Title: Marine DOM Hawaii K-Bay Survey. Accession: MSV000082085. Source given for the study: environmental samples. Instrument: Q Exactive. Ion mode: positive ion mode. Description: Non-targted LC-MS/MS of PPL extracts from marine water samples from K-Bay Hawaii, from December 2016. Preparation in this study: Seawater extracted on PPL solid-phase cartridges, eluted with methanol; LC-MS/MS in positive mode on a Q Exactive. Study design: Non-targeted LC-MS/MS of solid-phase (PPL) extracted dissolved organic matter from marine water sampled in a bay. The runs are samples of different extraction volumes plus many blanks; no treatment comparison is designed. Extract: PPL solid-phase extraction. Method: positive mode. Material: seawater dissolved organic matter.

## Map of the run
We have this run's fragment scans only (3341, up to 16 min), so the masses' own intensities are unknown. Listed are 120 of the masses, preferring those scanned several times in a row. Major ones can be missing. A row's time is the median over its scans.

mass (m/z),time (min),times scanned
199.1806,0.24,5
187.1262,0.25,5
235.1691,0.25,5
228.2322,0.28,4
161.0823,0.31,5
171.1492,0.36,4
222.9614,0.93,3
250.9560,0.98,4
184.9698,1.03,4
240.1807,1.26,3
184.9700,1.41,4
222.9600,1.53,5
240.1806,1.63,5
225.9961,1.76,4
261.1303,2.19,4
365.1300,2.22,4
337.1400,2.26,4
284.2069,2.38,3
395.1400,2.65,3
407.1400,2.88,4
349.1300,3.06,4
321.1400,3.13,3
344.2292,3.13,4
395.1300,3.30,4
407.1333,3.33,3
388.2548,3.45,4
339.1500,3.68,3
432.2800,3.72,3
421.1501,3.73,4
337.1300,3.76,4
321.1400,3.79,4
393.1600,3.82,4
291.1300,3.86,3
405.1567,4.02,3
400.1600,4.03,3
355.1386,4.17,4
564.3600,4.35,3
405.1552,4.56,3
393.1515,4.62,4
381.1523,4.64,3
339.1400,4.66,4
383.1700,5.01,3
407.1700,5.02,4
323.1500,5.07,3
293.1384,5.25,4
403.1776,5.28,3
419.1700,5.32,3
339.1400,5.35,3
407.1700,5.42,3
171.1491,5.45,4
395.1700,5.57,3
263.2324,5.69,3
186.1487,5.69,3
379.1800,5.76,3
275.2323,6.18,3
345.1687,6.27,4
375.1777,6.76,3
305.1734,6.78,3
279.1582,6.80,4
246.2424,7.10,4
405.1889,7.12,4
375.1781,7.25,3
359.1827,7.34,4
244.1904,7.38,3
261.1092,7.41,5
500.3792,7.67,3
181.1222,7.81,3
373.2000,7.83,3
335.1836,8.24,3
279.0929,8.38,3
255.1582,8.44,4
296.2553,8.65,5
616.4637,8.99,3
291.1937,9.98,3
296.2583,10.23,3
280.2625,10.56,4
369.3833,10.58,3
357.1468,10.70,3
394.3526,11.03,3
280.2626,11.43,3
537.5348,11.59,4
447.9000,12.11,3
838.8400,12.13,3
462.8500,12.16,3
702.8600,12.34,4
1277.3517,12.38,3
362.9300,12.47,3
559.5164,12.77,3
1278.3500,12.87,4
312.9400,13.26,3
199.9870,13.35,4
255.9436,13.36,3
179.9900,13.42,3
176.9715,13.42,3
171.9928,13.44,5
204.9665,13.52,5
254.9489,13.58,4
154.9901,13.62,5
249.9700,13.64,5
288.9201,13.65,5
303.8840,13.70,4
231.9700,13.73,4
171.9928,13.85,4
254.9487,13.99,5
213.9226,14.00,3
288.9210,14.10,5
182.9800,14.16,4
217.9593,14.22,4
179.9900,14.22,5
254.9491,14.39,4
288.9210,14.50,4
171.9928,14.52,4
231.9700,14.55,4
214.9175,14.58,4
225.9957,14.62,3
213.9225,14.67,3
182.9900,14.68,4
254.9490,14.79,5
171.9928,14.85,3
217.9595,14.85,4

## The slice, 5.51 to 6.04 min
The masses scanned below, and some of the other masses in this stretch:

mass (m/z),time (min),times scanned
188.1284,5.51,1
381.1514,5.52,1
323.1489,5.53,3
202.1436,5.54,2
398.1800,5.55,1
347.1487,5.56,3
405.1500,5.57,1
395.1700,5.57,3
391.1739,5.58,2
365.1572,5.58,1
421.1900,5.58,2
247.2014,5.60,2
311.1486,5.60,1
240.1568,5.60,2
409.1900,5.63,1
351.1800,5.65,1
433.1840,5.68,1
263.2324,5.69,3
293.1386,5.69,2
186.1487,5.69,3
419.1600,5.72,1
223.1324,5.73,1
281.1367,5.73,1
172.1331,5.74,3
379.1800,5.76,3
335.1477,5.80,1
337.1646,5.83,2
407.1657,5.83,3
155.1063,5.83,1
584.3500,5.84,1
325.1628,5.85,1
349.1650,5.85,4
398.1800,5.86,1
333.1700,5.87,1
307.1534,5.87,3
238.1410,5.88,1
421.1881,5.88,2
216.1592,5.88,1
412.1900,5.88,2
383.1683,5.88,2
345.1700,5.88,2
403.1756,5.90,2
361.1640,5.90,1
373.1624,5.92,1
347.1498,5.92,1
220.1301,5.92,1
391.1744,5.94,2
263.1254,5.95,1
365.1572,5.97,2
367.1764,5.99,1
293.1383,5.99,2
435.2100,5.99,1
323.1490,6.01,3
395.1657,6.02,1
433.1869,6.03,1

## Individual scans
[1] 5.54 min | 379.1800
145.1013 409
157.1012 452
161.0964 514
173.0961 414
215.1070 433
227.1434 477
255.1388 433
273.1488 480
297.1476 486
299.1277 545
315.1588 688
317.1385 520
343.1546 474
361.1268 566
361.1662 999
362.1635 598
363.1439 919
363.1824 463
Probably not a sample metabolite as such: calcium adduct ion, CaC16H34NO4Cl+. Confidence 0.66.

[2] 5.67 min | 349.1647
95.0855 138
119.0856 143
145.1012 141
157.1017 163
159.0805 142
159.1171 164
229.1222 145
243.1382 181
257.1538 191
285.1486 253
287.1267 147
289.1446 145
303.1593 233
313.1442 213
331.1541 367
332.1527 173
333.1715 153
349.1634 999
The ion is C19H25O6+. Confidence 1.00.
Peaks: 95.0855 C7H11+ | 119.0856 C9H11+ | 145.1012 C11H13+ | 157.1017 C12H13+ | 159.0805 C11H11O+ | 159.1171 C12H15+ | 229.1222 C15H17O2+ | 243.1382 C16H19O2+ | 257.1538 C17H21O2+ | 285.1486 C18H21O3+ | 287.1267 C17H19O4+ | 289.1446 C17H21O4+ | 303.1593 C18H23O4+ | 313.1442 C19H21O4+ | 331.1541 C19H23O5+ | 349.1634 C19H25O6+ (precursor)

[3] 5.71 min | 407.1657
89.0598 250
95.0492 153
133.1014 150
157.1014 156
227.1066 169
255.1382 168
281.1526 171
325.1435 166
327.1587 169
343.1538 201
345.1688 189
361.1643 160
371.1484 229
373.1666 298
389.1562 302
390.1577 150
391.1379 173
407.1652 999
Ion formula probably C19H28NaO8+. This scan alone may not settle the call. Confidence 0.69.
Peaks: 89.0598 C4H9O2+ | 95.0492 C6H7O+ | 133.1014 C10H13+ | 157.1014 C12H13+ | 255.1382 C17H19O2+ | 281.1526 C17H22NaO2+ | 327.1587 C18H24NaO4+ | 343.1538 C18H24NaO5+ | 345.1688 C18H26NaO5+ | 361.1643 C18H26NaO6+ | 389.1562 C19H26NaO7+ | 391.1379 C18H24NaO8+ | 407.1652 C19H28NaO8+ (precursor)

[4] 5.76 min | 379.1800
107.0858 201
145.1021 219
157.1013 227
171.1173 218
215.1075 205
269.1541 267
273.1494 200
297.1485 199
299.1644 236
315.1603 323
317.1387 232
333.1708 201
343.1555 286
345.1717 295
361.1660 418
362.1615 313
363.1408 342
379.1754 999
Fragments with one fitting formula: 171.1173 C13H15+, 157.1013 C12H13+, 145.1021 C11H13+, 107.0858 C8H11+.

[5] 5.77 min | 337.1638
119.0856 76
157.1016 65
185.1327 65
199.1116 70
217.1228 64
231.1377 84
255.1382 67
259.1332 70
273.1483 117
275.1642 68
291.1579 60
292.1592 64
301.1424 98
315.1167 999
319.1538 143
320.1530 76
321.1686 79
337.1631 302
C18H25O6+; most likely C18H24O6 as [M+H]+. No structure assigned. Some main peaks are unassigned, so the spectrum may be mixed.

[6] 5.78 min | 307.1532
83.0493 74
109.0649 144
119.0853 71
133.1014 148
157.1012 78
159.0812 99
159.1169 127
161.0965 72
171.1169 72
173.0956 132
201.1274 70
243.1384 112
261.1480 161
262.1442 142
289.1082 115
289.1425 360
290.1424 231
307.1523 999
The ion is C17H23O5+. Confidence 1.00.
Peaks: 83.0493 C5H7O+ | 109.0649 C7H9O+ | 119.0853 C9H11+ | 133.1014 C10H13+ | 157.1012 C12H13+ | 159.0812 C11H11O+ | 159.1169 C12H15+ | 161.0965 C11H13O+ | 171.1169 C13H15+ | 173.0956 C12H13O+ | 201.1274 C14H17O+ | 243.1384 C16H19O2+ | 261.1480 C16H21O3+ | 289.1425 C17H21O4+ | 307.1523 C17H23O5+ (precursor)

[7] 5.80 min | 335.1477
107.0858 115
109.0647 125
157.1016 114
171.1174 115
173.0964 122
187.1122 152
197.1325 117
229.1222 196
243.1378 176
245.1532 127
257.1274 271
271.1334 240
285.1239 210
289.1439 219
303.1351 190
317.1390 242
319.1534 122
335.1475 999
C18H23O6+; most likely C18H22O6 as [M+H]+. No structure assigned. Confidence 0.82.
Peaks: 107.0858 C8H11+ | 109.0647 C7H9O+ | 157.1016 C12H13+ | 171.1174 C13H15+ | 173.0964 C12H13O+ | 187.1122 C13H15O+ | 197.1325 C15H17+ | 229.1222 C15H17O2+ | 243.1378 C16H19O2+ | 245.1532 C16H21O2+ | 271.1334 C17H19O3+ | 289.1439 C17H21O4+ | 317.1390 C18H21O5+ | 335.1475 C18H23O6+ (precursor)

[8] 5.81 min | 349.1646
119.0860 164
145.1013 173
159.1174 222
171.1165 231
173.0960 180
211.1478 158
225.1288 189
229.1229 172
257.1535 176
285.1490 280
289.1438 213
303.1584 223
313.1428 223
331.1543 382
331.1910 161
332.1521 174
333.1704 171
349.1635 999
The ion is C19H25O6+. Confidence 1.00.
Peaks: 119.0860 C9H11+ | 145.1013 C11H13+ | 159.1174 C12H15+ | 171.1165 C13H15+ | 173.0960 C12H13O+ | 211.1478 C16H19+ | 225.1288 C16H17O+ | 229.1229 C15H17O2+ | 257.1535 C17H21O2+ | 285.1490 C18H21O3+ | 289.1438 C17H21O4+ | 303.1584 C18H23O4+ | 313.1428 C19H21O4+ | 331.1543 C19H23O5+ | 349.1635 C19H25O6+ (precursor)

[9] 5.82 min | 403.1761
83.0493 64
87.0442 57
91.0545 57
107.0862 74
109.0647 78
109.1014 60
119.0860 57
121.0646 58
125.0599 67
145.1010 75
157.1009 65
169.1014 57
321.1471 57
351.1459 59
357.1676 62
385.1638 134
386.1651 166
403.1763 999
Ion formula probably C22H27O7+. Confidence 0.76.
Peaks: 83.0493 C5H7O+ | 87.0442 C4H7O2+ | 91.0545 C7H7+ | 107.0862 C8H11+ | 109.0647 C7H9O+ | 109.1014 C8H13+ | 119.0860 C9H11+ | 121.0646 C8H9O+ | 125.0599 C7H9O2+ | 145.1010 C11H13+ | 157.1009 C12H13+ | 169.1014 C13H13+ | 321.1471 C21H21O3+ | 351.1459 C18H23O7+ | 357.1676 C21H25O5+ | 385.1638 C22H25O6+ | 403.1763 C22H27O7+ (precursor)

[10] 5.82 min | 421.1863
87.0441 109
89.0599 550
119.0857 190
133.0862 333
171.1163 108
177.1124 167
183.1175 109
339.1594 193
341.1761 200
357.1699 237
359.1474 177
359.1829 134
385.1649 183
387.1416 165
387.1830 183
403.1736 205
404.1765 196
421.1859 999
Ion formula probably C22H29O8+. Confidence 0.68.
Peaks: 87.0441 C4H7O2+ | 89.0599 C4H9O2+ | 119.0857 C9H11+ | 133.0862 C6H13O3+ | 171.1163 C13H15+ | 177.1124 C8H17O4+ | 183.1175 C14H15+ | 339.1594 C21H23O4+ | 341.1761 C21H25O4+ | 357.1699 C21H25O5+ | 359.1474 C20H23O6+ | 385.1649 C22H25O6+ | 387.1416 C21H23O7+ | 403.1736 C22H27O7+ | 421.1859 C22H29O8+ (precursor)

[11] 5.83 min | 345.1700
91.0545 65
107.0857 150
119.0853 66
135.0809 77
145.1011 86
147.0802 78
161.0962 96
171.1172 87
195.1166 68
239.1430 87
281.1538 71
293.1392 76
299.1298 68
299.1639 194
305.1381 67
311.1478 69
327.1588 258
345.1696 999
The ion is C20H25O5+. Confidence 0.99.
Peaks: 91.0545 C7H7+ | 107.0857 C8H11+ | 119.0853 C9H11+ | 135.0809 C9H11O+ | 145.1011 C11H13+ | 147.0802 C10H11O+ | 161.0962 C11H13O+ | 171.1172 C13H15+ | 195.1166 C15H15+ | 239.1430 C17H19O+ | 281.1538 C19H21O2+ | 293.1392 C16H21O5+ | 299.1298 C18H19O4+ | 299.1639 C19H23O3+ | 305.1381 C17H21O5+ | 327.1588 C20H23O4+ | 345.1696 C20H25O5+ (precursor)

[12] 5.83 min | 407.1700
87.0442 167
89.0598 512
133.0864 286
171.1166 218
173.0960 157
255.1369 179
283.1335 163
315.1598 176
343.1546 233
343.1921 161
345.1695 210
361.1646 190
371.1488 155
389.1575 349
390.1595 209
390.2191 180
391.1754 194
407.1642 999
Tentative formulas, best first: C21H27O8+, score 0.87. Top candidate: [M+H]+ of C21H26O8. If C21H27O8+: peaks explained: 389.1575 C21H25O7+, 371.1488 C21H23O6+, 361.1646 C20H25O6+, 345.1695 C20H25O5+, 343.1546 C20H23O5+, 315.1598 C19H23O4+, 283.1335 C18H19O3+, 255.1369 C17H19O2+, 173.0960 C12H13O+, 171.1166 C13H15+, 133.0864 C6H13O3+, 89.0598 C4H9O2+, 87.0442 C4H7O2+. Neutral losses: 2 H2O to 371.1488, CH2O2 to 361.1646, CH2O2 + H2O to 343.1546.

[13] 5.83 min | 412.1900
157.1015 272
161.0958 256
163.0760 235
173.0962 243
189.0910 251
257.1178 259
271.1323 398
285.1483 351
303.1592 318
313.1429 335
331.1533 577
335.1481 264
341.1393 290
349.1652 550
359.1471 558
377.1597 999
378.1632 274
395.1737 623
Fragments with one fitting formula: 157.1015 C12H13+.

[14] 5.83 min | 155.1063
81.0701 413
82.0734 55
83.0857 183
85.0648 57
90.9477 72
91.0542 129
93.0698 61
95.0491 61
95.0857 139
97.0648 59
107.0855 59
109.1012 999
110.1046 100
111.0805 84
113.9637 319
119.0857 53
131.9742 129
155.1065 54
C9H15O2+; most likely C9H14O2 as [M+H]+. No structure assigned. Confidence 0.90.
Peaks: 81.0701 C6H9+ | 83.0857 C6H11+ | 85.0648 C5H9O+ | 91.0542 C7H7+ | 93.0698 C7H9+ | 95.0491 C6H7O+ | 95.0857 C7H11+ | 97.0648 C6H9O+ | 107.0855 C8H11+ | 109.1012 C8H13+ | 111.0805 C7H11O+ | 119.0857 C9H11+ | 155.1065 C9H15O2+ (precursor)
Candidates for C9H14O2 [M+H]+, with the chance of each: 3-ethyl-2-ethylidenepentanedial, CC=C(C=O)C(CC)CC=O 0.06 | 5,5-dimethyl-3-methylideneoxepan-2-one, C=C1CC(C)(C)CCOC1=O 0.03 | 3-methylidene-4-propan-2-yloxan-2-one, C=C1C(=O)OCCC1C(C)C 0.03 | none of these 0.88

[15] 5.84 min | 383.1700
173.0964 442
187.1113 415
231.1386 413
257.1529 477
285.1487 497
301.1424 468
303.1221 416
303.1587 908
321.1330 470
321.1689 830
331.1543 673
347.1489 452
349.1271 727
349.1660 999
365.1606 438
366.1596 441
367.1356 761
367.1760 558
C19H27O8+; most likely C19H26O8 as [M+H]+. No structure assigned. Confidence 0.85.
Peaks: 173.0964 C12H13O+ | 187.1113 C13H15O+ | 231.1386 C15H19O2+ | 257.1529 C17H21O2+ | 285.1487 C18H21O3+ | 301.1424 C18H21O4+ | 303.1221 C17H19O5+ | 303.1587 C18H23O4+ | 321.1330 C17H21O6+ | 321.1689 C18H25O5+ | 347.1489 C19H23O6+ | 349.1271 C18H21O7+ | 365.1606 C19H25O7+

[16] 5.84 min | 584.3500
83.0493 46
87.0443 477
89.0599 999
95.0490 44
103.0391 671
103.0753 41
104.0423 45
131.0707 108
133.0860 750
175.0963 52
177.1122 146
Fragments with one fitting formula: 131.0707 C6H11O3+, 103.0391 C4H7O3+, 89.0599 C4H9O2+, 87.0443 C4H7O2+. Commonly read as 89.0599 (polyethylene glycol unit), though other structures fit.

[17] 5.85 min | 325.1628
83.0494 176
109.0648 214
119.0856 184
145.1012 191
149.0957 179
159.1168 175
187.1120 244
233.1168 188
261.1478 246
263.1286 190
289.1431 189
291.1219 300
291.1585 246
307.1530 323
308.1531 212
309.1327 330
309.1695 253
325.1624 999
Probably not a sample metabolite as such: calcium adduct ion, CaC12H31NO4S+. Confidence 0.52.

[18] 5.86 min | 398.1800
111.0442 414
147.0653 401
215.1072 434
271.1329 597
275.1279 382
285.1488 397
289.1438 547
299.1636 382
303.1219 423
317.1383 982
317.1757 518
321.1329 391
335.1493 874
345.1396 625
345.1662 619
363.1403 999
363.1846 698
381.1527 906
The ion is C19H28NO8+. Confidence 0.98.
Peaks: 111.0442 C6H7O2+ | 147.0653 C6H11O4+ | 215.1072 C14H15O2+ | 271.1329 C17H19O3+ | 275.1279 C16H19O4+ | 285.1488 C18H21O3+ | 289.1438 C17H21O4+ | 303.1219 C17H19O5+ | 317.1383 C18H21O5+ | 321.1329 C17H21O6+ | 335.1493 C18H23O6+ | 345.1396 C15H23NO8+• | 381.1527 C19H25O8+

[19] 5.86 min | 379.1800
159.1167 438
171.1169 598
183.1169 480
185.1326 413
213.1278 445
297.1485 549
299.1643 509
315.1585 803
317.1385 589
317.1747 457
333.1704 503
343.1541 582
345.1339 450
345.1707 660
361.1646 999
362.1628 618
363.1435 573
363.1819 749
Fragments with one fitting formula: 171.1169 C13H15+, 159.1167 C12H15+.

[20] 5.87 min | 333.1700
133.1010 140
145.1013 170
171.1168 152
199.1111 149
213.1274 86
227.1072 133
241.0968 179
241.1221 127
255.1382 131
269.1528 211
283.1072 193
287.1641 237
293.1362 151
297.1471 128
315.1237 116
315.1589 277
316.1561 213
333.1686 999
C19H25O5+; most likely C19H24O5 as [M+H]+. No structure assigned. Confidence 0.72.
Peaks: 133.1010 C10H13+ | 145.1013 C11H13+ | 171.1168 C13H15+ | 199.1111 C14H15O+ | 213.1274 C15H17O+ | 227.1072 C15H15O2+ | 241.1221 C16H17O2+ | 255.1382 C17H19O2+ | 269.1528 C18H21O2+ | 287.1641 C18H23O3+ | 297.1471 C19H21O3+ | 315.1589 C19H23O4+ | 333.1686 C19H25O5+ (precursor)

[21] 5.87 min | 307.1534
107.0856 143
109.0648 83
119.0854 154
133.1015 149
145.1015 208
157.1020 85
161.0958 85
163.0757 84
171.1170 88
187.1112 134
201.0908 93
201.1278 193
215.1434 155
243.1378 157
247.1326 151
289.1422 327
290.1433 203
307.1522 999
The ion is C17H23O5+. Confidence 1.00.
Peaks: 107.0856 C8H11+ | 109.0648 C7H9O+ | 119.0854 C9H11+ | 133.1015 C10H13+ | 145.1015 C11H13+ | 157.1020 C12H13+ | 161.0958 C11H13O+ | 163.0757 C10H11O2+ | 171.1170 C13H15+ | 187.1112 C13H15O+ | 201.0908 C13H13O2+ | 201.1278 C14H17O+ | 215.1434 C15H19O+ | 243.1378 C16H19O2+ | 247.1326 C15H19O3+ | 289.1422 C17H21O4+ | 307.1522 C17H23O5+ (precursor)

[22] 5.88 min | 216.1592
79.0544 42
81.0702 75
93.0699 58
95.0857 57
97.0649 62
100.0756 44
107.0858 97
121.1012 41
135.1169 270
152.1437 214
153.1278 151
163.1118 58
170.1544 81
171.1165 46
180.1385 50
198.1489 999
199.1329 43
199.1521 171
C11H22NO3+; most likely C11H21NO3 as [M+H]+. No structure assigned. Confidence 0.98.
Peaks: 79.0544 C6H7+ | 81.0702 C6H9+ | 93.0699 C7H9+ | 95.0857 C7H11+ | 97.0649 C6H9O+ | 100.0756 C5H10NO+ | 107.0858 C8H11+ | 121.1012 C9H13+ | 135.1169 C10H15+ | 152.1437 C10H18N+ | 153.1278 C10H17O+ | 163.1118 C11H15O+ | 170.1544 C10H20NO+ | 180.1385 C11H18NO+ | 198.1489 C11H20NO2+ | 199.1329 C11H19O3+
Candidates for C11H21NO3 [M+H]+, with the chance of each: 11-amino-11-oxoundecanoic acid, NC(=O)CCCCCCCCCC(=O)O (in silico) 0.19 | 11-amino-2-oxoundecanoic acid, NCCCCCCCCCC(=O)C(=O)O 0.03 | none of these 0.78

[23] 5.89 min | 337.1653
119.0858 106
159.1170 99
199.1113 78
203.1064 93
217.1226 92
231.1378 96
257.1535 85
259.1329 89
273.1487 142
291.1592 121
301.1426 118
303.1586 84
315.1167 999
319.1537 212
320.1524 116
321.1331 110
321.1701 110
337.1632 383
C18H25O6+; most likely C18H24O6 as [M+H]+. No structure assigned.

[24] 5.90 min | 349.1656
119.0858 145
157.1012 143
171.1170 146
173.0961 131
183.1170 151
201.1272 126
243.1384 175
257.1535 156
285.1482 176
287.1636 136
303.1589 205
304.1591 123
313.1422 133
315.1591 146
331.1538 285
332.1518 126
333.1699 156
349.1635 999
C19H25O6+; most likely C19H24O6 as [M+H]+. No structure assigned. Confidence 0.84.
Peaks: 119.0858 C9H11+ | 157.1012 C12H13+ | 171.1170 C13H15+ | 173.0961 C12H13O+ | 183.1170 C14H15+ | 201.1272 C14H17O+ | 243.1384 C16H19O2+ | 257.1535 C17H21O2+ | 285.1482 C18H21O3+ | 287.1636 C18H23O3+ | 303.1589 C18H23O4+ | 313.1422 C19H21O4+ | 331.1538 C19H23O5+ | 349.1635 C19H25O6+ (precursor)

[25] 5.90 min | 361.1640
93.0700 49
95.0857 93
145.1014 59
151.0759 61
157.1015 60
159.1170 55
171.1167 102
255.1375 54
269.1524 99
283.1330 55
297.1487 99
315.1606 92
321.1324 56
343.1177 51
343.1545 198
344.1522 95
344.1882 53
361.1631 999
The ion is C20H25O6+. Confidence 1.00.
Peaks: 93.0700 C7H9+ | 95.0857 C7H11+ | 145.1014 C11H13+ | 151.0759 C9H11O2+ | 157.1015 C12H13+ | 159.1170 C12H15+ | 171.1167 C13H15+ | 255.1375 C17H19O2+ | 269.1524 C18H21O2+ | 283.1330 C18H19O3+ | 297.1487 C19H21O3+ | 315.1606 C19H23O4+ | 321.1324 C17H21O6+ | 343.1545 C20H23O5+ | 361.1631 C20H25O6+ (precursor)

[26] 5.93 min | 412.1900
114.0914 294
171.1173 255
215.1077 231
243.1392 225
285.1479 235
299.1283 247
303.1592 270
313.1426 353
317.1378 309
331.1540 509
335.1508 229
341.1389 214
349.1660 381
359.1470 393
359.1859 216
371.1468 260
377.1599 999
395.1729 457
Fragments with one fitting formula: 171.1173 C13H15+.

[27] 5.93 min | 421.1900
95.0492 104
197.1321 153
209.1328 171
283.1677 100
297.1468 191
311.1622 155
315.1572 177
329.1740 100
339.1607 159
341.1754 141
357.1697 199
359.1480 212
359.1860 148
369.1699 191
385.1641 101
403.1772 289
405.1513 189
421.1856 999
Not annotated.

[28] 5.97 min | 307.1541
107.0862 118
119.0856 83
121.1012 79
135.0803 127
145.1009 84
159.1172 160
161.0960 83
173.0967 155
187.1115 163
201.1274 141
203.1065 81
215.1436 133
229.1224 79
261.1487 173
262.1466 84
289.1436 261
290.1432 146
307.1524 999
The ion is C17H23O5+. Confidence 1.00.
Peaks: 107.0862 C8H11+ | 119.0856 C9H11+ | 121.1012 C9H13+ | 135.0803 C9H11O+ | 145.1009 C11H13+ | 159.1172 C12H15+ | 161.0960 C11H13O+ | 173.0967 C12H13O+ | 187.1115 C13H15O+ | 201.1274 C14H17O+ | 203.1065 C13H15O2+ | 215.1436 C15H19O+ | 229.1224 C15H17O2+ | 261.1487 C16H21O3+ | 289.1436 C17H21O4+ | 307.1524 C17H23O5+ (precursor)

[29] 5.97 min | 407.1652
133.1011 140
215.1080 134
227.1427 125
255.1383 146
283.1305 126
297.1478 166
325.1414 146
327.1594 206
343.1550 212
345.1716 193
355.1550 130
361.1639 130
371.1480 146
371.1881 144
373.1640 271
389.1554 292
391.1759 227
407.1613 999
Neutral losses: H2O to 389.1554, HCl to 371.1881. Fragments with one fitting formula: 133.1011 C10H13+.

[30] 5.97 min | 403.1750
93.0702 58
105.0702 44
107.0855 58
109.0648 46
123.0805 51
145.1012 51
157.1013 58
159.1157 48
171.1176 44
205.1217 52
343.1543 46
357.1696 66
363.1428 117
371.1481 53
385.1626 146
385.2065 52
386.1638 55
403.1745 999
The ion is C22H27O7+. Confidence 0.97.
Peaks: 93.0702 C7H9+ | 105.0702 C8H9+ | 107.0855 C8H11+ | 109.0648 C7H9O+ | 123.0805 C8H11O+ | 145.1012 C11H13+ | 157.1013 C12H13+ | 171.1176 C13H15+ | 205.1217 C13H17O2+ | 343.1543 C20H23O5+ | 357.1696 C21H25O5+ | 363.1428 C19H23O7+ | 371.1481 C21H23O6+ | 385.1626 C22H25O6+ | 403.1745 C22H27O7+ (precursor)

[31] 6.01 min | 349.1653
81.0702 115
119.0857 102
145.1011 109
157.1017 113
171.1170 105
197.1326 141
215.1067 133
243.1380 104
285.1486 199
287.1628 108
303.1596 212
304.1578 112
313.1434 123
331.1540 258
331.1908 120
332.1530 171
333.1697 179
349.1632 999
C19H25O6+; most likely C19H24O6 as [M+H]+. No structure assigned. Confidence 0.83.
Peaks: 81.0702 C6H9+ | 119.0857 C9H11+ | 145.1011 C11H13+ | 157.1017 C12H13+ | 171.1170 C13H15+ | 197.1326 C15H17+ | 215.1067 C14H15O2+ | 243.1380 C16H19O2+ | 285.1486 C18H21O3+ | 287.1628 C18H23O3+ | 303.1596 C18H23O4+ | 313.1434 C19H21O4+ | 331.1540 C19H23O5+ | 349.1632 C19H25O6+ (precursor)

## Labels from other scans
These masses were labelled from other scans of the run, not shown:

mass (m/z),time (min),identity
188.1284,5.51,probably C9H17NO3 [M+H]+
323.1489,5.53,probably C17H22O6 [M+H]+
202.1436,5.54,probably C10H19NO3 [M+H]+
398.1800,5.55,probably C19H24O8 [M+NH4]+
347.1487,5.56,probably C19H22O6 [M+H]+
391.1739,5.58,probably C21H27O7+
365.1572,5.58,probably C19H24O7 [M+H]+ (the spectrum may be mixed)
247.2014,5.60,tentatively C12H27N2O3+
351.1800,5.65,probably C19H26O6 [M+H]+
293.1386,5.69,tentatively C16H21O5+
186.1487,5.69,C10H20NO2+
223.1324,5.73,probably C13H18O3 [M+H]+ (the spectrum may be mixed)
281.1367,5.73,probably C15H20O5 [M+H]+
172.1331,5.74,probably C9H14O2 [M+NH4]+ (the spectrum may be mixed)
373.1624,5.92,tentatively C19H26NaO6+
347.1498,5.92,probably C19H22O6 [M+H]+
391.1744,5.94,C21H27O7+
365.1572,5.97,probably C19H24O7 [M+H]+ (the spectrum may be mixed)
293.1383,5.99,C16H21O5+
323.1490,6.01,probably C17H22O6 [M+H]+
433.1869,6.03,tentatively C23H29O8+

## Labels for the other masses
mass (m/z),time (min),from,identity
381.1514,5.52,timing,probably [M+H]+ of the molecule that gives 398.1800 (C19H24O8)
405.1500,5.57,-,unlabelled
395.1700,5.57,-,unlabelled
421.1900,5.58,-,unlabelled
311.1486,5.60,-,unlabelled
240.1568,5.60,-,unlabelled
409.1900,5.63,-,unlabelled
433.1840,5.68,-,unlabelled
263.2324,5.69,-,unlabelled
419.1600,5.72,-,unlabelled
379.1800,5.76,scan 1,probably a calcium adduct ion
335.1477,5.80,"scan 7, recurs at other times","probably C18H22O6 [M+H]+ (perhaps background, or a peak's tail)"
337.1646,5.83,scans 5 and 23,probably C18H24O6 [M+H]+ (the spectrum may be mixed)
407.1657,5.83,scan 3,tentatively C19H28NaO8+
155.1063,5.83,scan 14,probably C9H14O2 [M+H]+
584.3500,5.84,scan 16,unlabelled
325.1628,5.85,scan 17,probably a calcium adduct ion
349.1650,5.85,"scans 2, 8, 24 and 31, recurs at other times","probably C19H24O6 [M+H]+ (perhaps background, or a peak's tail)"
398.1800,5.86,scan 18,C19H28NO8+
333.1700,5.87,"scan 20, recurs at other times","probably C19H24O5 [M+H]+ (perhaps background, or a peak's tail)"
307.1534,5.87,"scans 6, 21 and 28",C17H23O5+
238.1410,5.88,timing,probably [M+Na]+ of the molecule that gives 216.1592 (C11H21NO3)
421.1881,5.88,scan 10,tentatively C22H29O8+
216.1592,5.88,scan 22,probably C11H21NO3 [M+H]+
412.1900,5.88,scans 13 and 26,unlabelled
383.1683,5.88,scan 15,probably C19H26O8 [M+H]+
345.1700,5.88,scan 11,C20H25O5+
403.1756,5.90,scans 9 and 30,tentatively C22H27O7+
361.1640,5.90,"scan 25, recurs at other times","C20H25O6+ (perhaps background, or a peak's tail)"
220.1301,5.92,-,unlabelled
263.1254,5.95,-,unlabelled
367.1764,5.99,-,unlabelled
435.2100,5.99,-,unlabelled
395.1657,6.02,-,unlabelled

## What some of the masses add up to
- At 5.55 min, 2 masses probably come from one molecule, C19H24O8: 398.1800 [M+NH4]+ and 381.1514 [M+H]+.
- At 5.88 min, 2 masses probably come from one molecule, C11H21NO3: 216.1592 [M+H]+ and 238.1410 [M+Na]+.